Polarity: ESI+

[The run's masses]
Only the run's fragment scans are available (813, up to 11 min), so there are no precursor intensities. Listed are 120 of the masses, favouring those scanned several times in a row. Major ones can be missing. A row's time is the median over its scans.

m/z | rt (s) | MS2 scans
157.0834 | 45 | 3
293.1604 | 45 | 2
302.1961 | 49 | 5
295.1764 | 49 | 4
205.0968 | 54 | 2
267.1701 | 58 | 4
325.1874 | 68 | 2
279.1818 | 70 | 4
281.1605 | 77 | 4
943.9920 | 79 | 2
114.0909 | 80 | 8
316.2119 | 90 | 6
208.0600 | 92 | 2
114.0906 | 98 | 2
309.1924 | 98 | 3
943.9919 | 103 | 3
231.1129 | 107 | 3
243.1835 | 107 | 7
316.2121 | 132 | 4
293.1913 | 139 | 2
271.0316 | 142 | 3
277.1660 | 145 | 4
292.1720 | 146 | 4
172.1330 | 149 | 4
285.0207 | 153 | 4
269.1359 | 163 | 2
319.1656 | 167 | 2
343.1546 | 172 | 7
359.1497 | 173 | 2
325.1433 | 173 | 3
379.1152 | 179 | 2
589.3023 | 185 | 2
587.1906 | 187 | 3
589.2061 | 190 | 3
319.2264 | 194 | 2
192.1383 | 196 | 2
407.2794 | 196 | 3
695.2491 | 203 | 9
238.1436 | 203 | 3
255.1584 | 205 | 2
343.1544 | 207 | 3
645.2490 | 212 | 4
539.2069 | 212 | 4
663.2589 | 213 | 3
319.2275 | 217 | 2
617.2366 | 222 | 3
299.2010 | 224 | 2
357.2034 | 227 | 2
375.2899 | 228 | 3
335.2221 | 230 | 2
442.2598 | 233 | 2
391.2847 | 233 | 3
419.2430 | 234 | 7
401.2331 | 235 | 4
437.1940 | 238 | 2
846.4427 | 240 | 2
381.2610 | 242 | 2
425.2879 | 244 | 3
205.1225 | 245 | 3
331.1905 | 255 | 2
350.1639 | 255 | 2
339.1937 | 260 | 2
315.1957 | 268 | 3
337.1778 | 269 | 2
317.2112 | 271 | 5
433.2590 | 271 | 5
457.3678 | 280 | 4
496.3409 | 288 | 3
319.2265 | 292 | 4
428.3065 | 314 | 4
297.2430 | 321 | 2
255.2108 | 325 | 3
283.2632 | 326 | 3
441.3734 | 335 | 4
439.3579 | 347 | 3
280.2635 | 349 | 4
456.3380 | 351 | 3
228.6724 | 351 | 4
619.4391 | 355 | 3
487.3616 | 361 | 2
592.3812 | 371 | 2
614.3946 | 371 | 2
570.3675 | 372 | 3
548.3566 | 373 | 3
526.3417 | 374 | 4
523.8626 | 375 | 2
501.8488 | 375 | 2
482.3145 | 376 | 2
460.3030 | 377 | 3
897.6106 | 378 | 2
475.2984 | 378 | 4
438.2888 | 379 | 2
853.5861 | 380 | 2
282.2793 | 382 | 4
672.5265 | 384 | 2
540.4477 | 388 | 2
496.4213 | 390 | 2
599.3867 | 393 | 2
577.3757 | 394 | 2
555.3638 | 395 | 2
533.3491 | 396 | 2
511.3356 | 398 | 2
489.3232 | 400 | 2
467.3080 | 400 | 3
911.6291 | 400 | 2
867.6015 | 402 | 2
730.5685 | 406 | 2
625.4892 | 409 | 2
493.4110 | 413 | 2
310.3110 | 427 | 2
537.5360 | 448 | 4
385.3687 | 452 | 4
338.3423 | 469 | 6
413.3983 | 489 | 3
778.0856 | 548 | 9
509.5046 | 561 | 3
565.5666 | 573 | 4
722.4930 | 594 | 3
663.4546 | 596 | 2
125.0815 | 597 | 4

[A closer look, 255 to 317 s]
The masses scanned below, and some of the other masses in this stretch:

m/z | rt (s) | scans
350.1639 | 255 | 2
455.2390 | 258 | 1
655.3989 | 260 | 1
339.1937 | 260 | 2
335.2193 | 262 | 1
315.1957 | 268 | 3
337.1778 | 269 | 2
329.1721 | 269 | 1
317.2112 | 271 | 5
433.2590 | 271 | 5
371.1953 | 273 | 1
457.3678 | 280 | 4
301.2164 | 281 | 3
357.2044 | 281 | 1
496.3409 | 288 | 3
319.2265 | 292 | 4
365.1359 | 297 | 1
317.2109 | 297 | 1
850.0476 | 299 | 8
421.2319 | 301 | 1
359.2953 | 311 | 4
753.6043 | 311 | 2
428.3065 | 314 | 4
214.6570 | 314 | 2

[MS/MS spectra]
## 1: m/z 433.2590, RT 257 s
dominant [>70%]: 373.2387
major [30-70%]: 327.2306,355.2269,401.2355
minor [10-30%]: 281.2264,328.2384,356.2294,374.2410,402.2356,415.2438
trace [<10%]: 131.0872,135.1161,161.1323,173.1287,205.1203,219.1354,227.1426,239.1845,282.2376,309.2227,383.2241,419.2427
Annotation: Likely formula C25H36O6 ([M+H]+, ion C25H37O6+). Confidence 0.87.
Annotated peaks: 419.2427 C24H35O6+ loss of CH2; 373.2387 C23H33O4+ loss of C2H4O2; 355.2269 C23H31O3+ loss of C2H6O3; 328.2384 C22H32O2+•; 327.2306 C22H31O2+ loss of C3H6O4; 281.2264 C21H29+ loss of C4H8O6; 227.1426 C16H19O+; 161.1323 C12H17+; 135.1161 C10H15+

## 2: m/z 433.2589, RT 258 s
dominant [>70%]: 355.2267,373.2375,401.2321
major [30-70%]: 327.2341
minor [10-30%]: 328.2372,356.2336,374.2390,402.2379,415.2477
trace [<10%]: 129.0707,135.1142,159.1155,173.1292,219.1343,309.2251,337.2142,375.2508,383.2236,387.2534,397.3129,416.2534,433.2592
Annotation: Likely formula C25H36O6 ([M+H]+, ion C25H37O6+). A better scan would help confirm this. Confidence 0.76.
Annotated peaks: 433.2592 C25H37O6+ (precursor); 415.2477 C25H35O5+ loss of H2O; 401.2321 C24H33O5+ loss of CH4O; 387.2534 C24H35O4+ loss of CH2O2; 373.2375 C23H33O4+ loss of C2H4O2; 356.2336 C23H32O3+•; 355.2267 C23H31O3+ loss of C2H6O3

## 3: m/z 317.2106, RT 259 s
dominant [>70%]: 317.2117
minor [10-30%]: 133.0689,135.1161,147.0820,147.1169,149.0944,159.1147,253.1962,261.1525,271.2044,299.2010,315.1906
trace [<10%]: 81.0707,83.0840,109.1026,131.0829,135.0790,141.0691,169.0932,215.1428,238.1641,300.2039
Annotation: The ion is C20H29O3+.

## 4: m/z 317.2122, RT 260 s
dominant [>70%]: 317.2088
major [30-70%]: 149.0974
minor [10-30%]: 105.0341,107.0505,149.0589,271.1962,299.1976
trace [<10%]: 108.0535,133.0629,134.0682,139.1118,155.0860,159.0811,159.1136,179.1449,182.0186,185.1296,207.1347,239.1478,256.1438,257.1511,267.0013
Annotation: By mass alone: 155.0860 C12H11+, 139.1118 C9H15O+. No formula scored well. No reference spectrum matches.

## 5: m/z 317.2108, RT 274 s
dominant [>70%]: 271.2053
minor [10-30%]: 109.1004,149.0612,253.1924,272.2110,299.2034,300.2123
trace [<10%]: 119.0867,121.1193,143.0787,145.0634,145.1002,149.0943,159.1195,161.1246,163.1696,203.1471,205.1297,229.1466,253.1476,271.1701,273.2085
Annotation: The ion is C20H29O3+. Confidence 1.00.
Annotated peaks: 271.2053 C19H27O+ loss of CH2O2; 271.1701 C18H23O2+ loss of C2H6O; 145.1002 C11H13+ loss of C9H16O3; 109.1004 C8H13+

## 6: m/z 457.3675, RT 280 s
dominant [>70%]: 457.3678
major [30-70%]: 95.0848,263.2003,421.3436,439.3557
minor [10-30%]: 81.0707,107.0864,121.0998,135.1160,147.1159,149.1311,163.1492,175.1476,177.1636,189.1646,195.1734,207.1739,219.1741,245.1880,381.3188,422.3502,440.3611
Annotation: The ion is C30H49O3+. A better scan would help confirm this. Confidence 0.98.
Ranked candidates: Soyasapogenol A, CC1(C)CC2C3=CCC4C5(C)CCC(O)C(C)(CO)C5CCC4(C)C3(C)CCC2(C)C(O)C1O as [M+H-H2O]+: 0.07; Soyasapogenol E, CC1(C)CC(=O)C2(C)CCC3(C)C(=CCC4C5(C)CCC(O)C(C)(CO)C5CCC43C)C2C1 as [M+H]+: 0.03; 16-Deoxysaikogenin F, CC1(C)CCC23CCC4(C)C5(C)CCC6C(C)(CO)C(O)CCC6(C)C5C=CC4(OC2)C3C1 as [M+H]+: 0.03; not listed: 0.87
Annotated peaks: 457.3678 C30H49O3+ (precursor); 439.3557 C30H47O2+ loss of H2O; 263.2003 C17H27O2+ loss of C13H22O; 219.1741 C15H23O+; 207.1739 C14H23O+; 195.1734 C13H23O+; 189.1646 C14H21+; 177.1636 C13H21+; 175.1476 C13H19+; 147.1159 C11H15+; 135.1160 C10H15+; 107.0864 C8H11+; 95.0848 C7H11+; 81.0707 C6H9+

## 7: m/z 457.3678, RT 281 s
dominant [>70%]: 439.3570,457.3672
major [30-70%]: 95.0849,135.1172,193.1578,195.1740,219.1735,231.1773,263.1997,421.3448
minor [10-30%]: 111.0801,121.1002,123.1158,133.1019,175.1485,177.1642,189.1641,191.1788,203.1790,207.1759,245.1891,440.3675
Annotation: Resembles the [M+H-H2O]+ spectrum of Protopanaxadiol (CC(C)=CCCC(C)(O)C1CCC2(C)C1C(O)CC1C3(C)CCC(O)C(C)(C)C3CCC12C, m/z 443.3884); the precursor differs by +O -H2. Ion formula C30H49O3+. The formula is firmer than the structure.
Annotated peaks: 457.3672 C30H49O3+ (precursor); 439.3570 C30H47O2+ loss of H2O; 421.3448 C30H45O+ loss of 2 H2O; 245.1891 C17H25O+; 219.1735 C15H23O+; 203.1790 C15H23+; 191.1788 C14H23+; 189.1641 C14H21+; 177.1642 C13H21+; 175.1485 C13H19+; 135.1172 C10H15+; 133.1019 C10H13+; 123.1158 C9H15+; 121.1002 C9H13+; 95.0849 C7H11+

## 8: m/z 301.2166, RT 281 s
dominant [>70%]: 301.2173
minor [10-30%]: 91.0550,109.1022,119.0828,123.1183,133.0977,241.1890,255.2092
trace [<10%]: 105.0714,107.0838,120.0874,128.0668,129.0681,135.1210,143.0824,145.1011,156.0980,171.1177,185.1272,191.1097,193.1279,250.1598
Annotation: The ion is C20H29O2+.

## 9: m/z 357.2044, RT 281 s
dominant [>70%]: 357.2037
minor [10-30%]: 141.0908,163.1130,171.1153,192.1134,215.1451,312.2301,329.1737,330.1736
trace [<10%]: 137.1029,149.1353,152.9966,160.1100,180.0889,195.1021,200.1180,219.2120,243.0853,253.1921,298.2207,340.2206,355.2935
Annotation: Best ion formula, uncertain: C20H30NaO4+. A better scan would help confirm this.

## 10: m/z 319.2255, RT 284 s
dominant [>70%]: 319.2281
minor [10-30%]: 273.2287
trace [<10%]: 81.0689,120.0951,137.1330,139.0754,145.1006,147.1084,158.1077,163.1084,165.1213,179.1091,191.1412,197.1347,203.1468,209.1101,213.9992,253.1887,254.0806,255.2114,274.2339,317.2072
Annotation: Best ion formula, uncertain: C20H31O3+. A better scan would help confirm this.

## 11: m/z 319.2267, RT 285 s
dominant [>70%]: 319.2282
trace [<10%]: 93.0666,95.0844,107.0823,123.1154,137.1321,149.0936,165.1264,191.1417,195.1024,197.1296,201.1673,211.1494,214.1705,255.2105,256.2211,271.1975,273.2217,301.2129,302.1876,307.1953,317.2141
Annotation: Likely formula C20H30O3 ([M+H]+, ion C20H31O3+).

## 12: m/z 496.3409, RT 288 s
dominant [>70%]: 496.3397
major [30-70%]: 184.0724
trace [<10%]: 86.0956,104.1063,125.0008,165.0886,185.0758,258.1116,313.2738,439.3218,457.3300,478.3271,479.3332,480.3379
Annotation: Level 3: LPC 16:0 | C24H50NO7P | [M+H]+.
Annotated peaks: 496.3397 C24H51NO7P+ (precursor); 313.2738 C19H37O3+ loss of C5H14NO4P; 184.0724 C5H15NO4P+; 125.0008 C2H6O4P+; 104.1063 C5H14NO+; 86.0956 C5H12N+

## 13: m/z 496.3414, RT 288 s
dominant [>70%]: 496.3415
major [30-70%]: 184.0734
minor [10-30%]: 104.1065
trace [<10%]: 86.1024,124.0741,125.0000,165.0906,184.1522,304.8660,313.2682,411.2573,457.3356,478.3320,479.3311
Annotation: The ion is C24H51NO7P+. Confidence 0.99. Class: Glycerophospholipids.
Annotated peaks: 496.3415 C24H51NO7P+ (precursor); 184.0734 C5H15NO4P+; 125.0000 C2H6O4P+; 104.1065 C5H14NO+

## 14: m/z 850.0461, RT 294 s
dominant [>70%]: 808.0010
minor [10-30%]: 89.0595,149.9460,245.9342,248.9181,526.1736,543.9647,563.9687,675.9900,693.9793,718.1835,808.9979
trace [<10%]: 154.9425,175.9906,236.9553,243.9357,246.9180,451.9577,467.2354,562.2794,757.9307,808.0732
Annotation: Precursor loses C3H6 to 808.0010. By mass alone: 89.0595 C4H9O2+. No formula scored well. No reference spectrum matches.

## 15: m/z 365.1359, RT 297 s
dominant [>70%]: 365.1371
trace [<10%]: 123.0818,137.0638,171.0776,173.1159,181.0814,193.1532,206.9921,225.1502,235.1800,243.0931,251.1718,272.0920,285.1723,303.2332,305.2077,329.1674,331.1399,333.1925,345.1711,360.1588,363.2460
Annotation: The ion is C20H22NaO5+. This ion alone may not settle the call.

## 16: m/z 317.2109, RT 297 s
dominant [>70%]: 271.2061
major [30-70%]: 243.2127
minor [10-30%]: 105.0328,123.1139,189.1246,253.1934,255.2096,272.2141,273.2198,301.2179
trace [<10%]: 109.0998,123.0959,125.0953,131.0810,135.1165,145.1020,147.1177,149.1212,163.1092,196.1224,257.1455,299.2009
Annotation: The ion is C20H29O3+.

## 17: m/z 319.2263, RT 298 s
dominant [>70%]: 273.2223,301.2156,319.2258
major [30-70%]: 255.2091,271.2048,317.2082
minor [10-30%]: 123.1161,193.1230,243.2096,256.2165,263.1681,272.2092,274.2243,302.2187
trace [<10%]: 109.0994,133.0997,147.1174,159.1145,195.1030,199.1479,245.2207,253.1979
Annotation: The ion is C20H31O3+. A better scan would help confirm this. Confidence 0.98.
Annotated peaks: 319.2258 C20H31O3+ (precursor); 301.2156 C20H29O2+ loss of H2O; 273.2223 C19H29O+ loss of CH2O2; 271.2048 C19H27O+ loss of CH4O2; 199.1479 C15H19+ loss of C5H12O3; 193.1230 C12H17O2+ loss of C8H14O; 147.1174 C11H15+ loss of C9H16O3; 123.1161 C9H15+ loss of C11H16O3

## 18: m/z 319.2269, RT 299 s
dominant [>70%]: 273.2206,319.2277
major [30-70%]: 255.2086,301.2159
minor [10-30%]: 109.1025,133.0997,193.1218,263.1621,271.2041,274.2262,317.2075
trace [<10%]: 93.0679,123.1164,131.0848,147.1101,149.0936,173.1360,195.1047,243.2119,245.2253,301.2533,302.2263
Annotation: The ion is C20H31O3+. A better scan would help confirm this. Confidence 0.98.
Annotated peaks: 319.2277 C20H31O3+ (precursor); 301.2159 C20H29O2+ loss of H2O; 273.2206 C19H29O+ loss of CH2O2; 245.2253 C18H29+ loss of C2H2O3; 193.1218 C12H17O2+ loss of C8H14O; 131.0848 C10H11+ loss of C10H20O3; 123.1164 C9H15+ loss of C11H16O3

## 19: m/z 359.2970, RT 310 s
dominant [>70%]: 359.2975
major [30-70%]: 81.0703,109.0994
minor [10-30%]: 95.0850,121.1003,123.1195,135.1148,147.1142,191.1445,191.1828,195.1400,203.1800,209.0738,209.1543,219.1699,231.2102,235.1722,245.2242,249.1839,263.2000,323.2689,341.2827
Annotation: By mass alone: 95.0850 C7H11+, 81.0703 C6H9+. No formula scored well. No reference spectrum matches.

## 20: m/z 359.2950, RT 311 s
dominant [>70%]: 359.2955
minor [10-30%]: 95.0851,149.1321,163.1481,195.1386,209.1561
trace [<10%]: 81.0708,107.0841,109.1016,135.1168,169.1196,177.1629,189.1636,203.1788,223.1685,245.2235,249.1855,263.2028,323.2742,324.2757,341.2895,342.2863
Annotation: The ion is C24H39O2+. Confidence 1.00. Class: Steroids and steroid derivatives.
Annotated peaks: 359.2955 C24H39O2+ (precursor); 323.2742 C24H35+ loss of 2 H2O; 249.1855 C16H25O2+ loss of C8H14; 223.1685 C14H23O2+ loss of C10H16; 203.1788 C15H23+ loss of C9H16O2; 195.1386 C12H19O2+ loss of C12H20; 189.1636 C14H21+ loss of C10H18O2; 177.1629 C13H21+ loss of C11H18O2; 163.1481 C12H19+ loss of C12H20O2; 149.1321 C11H17+; 135.1168 C10H15+; 109.1016 C8H13+; 95.0851 C7H11+; 81.0708 C6H9+

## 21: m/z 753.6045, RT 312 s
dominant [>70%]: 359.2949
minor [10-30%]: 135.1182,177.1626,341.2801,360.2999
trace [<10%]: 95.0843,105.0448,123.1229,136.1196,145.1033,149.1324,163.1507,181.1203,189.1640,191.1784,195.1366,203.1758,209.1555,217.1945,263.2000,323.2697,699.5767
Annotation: The ion is C48H81O6+. A better scan would help confirm this. Confidence 0.95.
Annotated peaks: 359.2949 C24H39O2+; 263.2000 C17H27O2+; 217.1945 C16H25+; 191.1784 C14H23+; 189.1640 C14H21+; 149.1324 C11H17+

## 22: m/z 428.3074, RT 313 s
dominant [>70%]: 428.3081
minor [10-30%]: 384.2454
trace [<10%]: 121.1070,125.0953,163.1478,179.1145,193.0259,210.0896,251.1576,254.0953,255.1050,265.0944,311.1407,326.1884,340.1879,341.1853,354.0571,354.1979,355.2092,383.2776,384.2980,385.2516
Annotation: By mass alone: 163.1478 C12H19+. No formula scored well. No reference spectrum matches.

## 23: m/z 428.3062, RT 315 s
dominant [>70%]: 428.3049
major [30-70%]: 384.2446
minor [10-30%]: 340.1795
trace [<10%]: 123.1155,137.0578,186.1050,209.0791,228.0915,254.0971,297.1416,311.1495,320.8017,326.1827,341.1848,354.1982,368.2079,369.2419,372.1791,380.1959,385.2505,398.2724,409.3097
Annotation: Best ion formula, uncertain: C29H38N3+.

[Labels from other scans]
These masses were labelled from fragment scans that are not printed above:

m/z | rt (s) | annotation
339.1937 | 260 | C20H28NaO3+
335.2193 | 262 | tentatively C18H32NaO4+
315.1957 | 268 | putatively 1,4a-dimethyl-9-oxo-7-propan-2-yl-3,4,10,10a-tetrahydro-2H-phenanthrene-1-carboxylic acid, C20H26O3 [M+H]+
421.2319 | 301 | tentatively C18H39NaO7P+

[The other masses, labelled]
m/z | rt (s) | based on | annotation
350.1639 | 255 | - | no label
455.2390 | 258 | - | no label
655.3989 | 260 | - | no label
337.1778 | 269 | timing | probably [M+Na]+ of the molecule that gives 315.1957 (C20H26O3)
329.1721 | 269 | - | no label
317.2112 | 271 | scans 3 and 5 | probably C20H29O3+
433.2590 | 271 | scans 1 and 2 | probably C25H36O6 [M+H]+
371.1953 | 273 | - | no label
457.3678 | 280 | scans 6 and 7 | probably C30H49O3+
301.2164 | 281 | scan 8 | probably C20H29O2+
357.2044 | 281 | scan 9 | tentatively C20H30NaO4+
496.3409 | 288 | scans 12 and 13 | LPC 16:0, C24H50NO7P [M+H]+
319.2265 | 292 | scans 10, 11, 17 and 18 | probably C20H30O3 [M+H]+
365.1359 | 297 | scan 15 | probably C20H22NaO5+
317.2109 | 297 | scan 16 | probably C20H29O3+
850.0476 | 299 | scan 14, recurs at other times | no label (perhaps background, or a peak's tail)
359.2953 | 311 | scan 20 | C24H39O2+
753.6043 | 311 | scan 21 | probably C48H81O6+
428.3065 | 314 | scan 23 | tentatively C29H38N3+
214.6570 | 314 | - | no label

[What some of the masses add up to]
- At 268 s, 2 masses probably come from one molecule, putatively 1,4a-dimethyl-9-oxo-7-propan-2-yl-3,4,10,10a-tetrahydro-2H-phenanthrene-1-carboxylic acid (C20H26O3): 315.1957 [M+H]+ and 337.1778 [M+Na]+.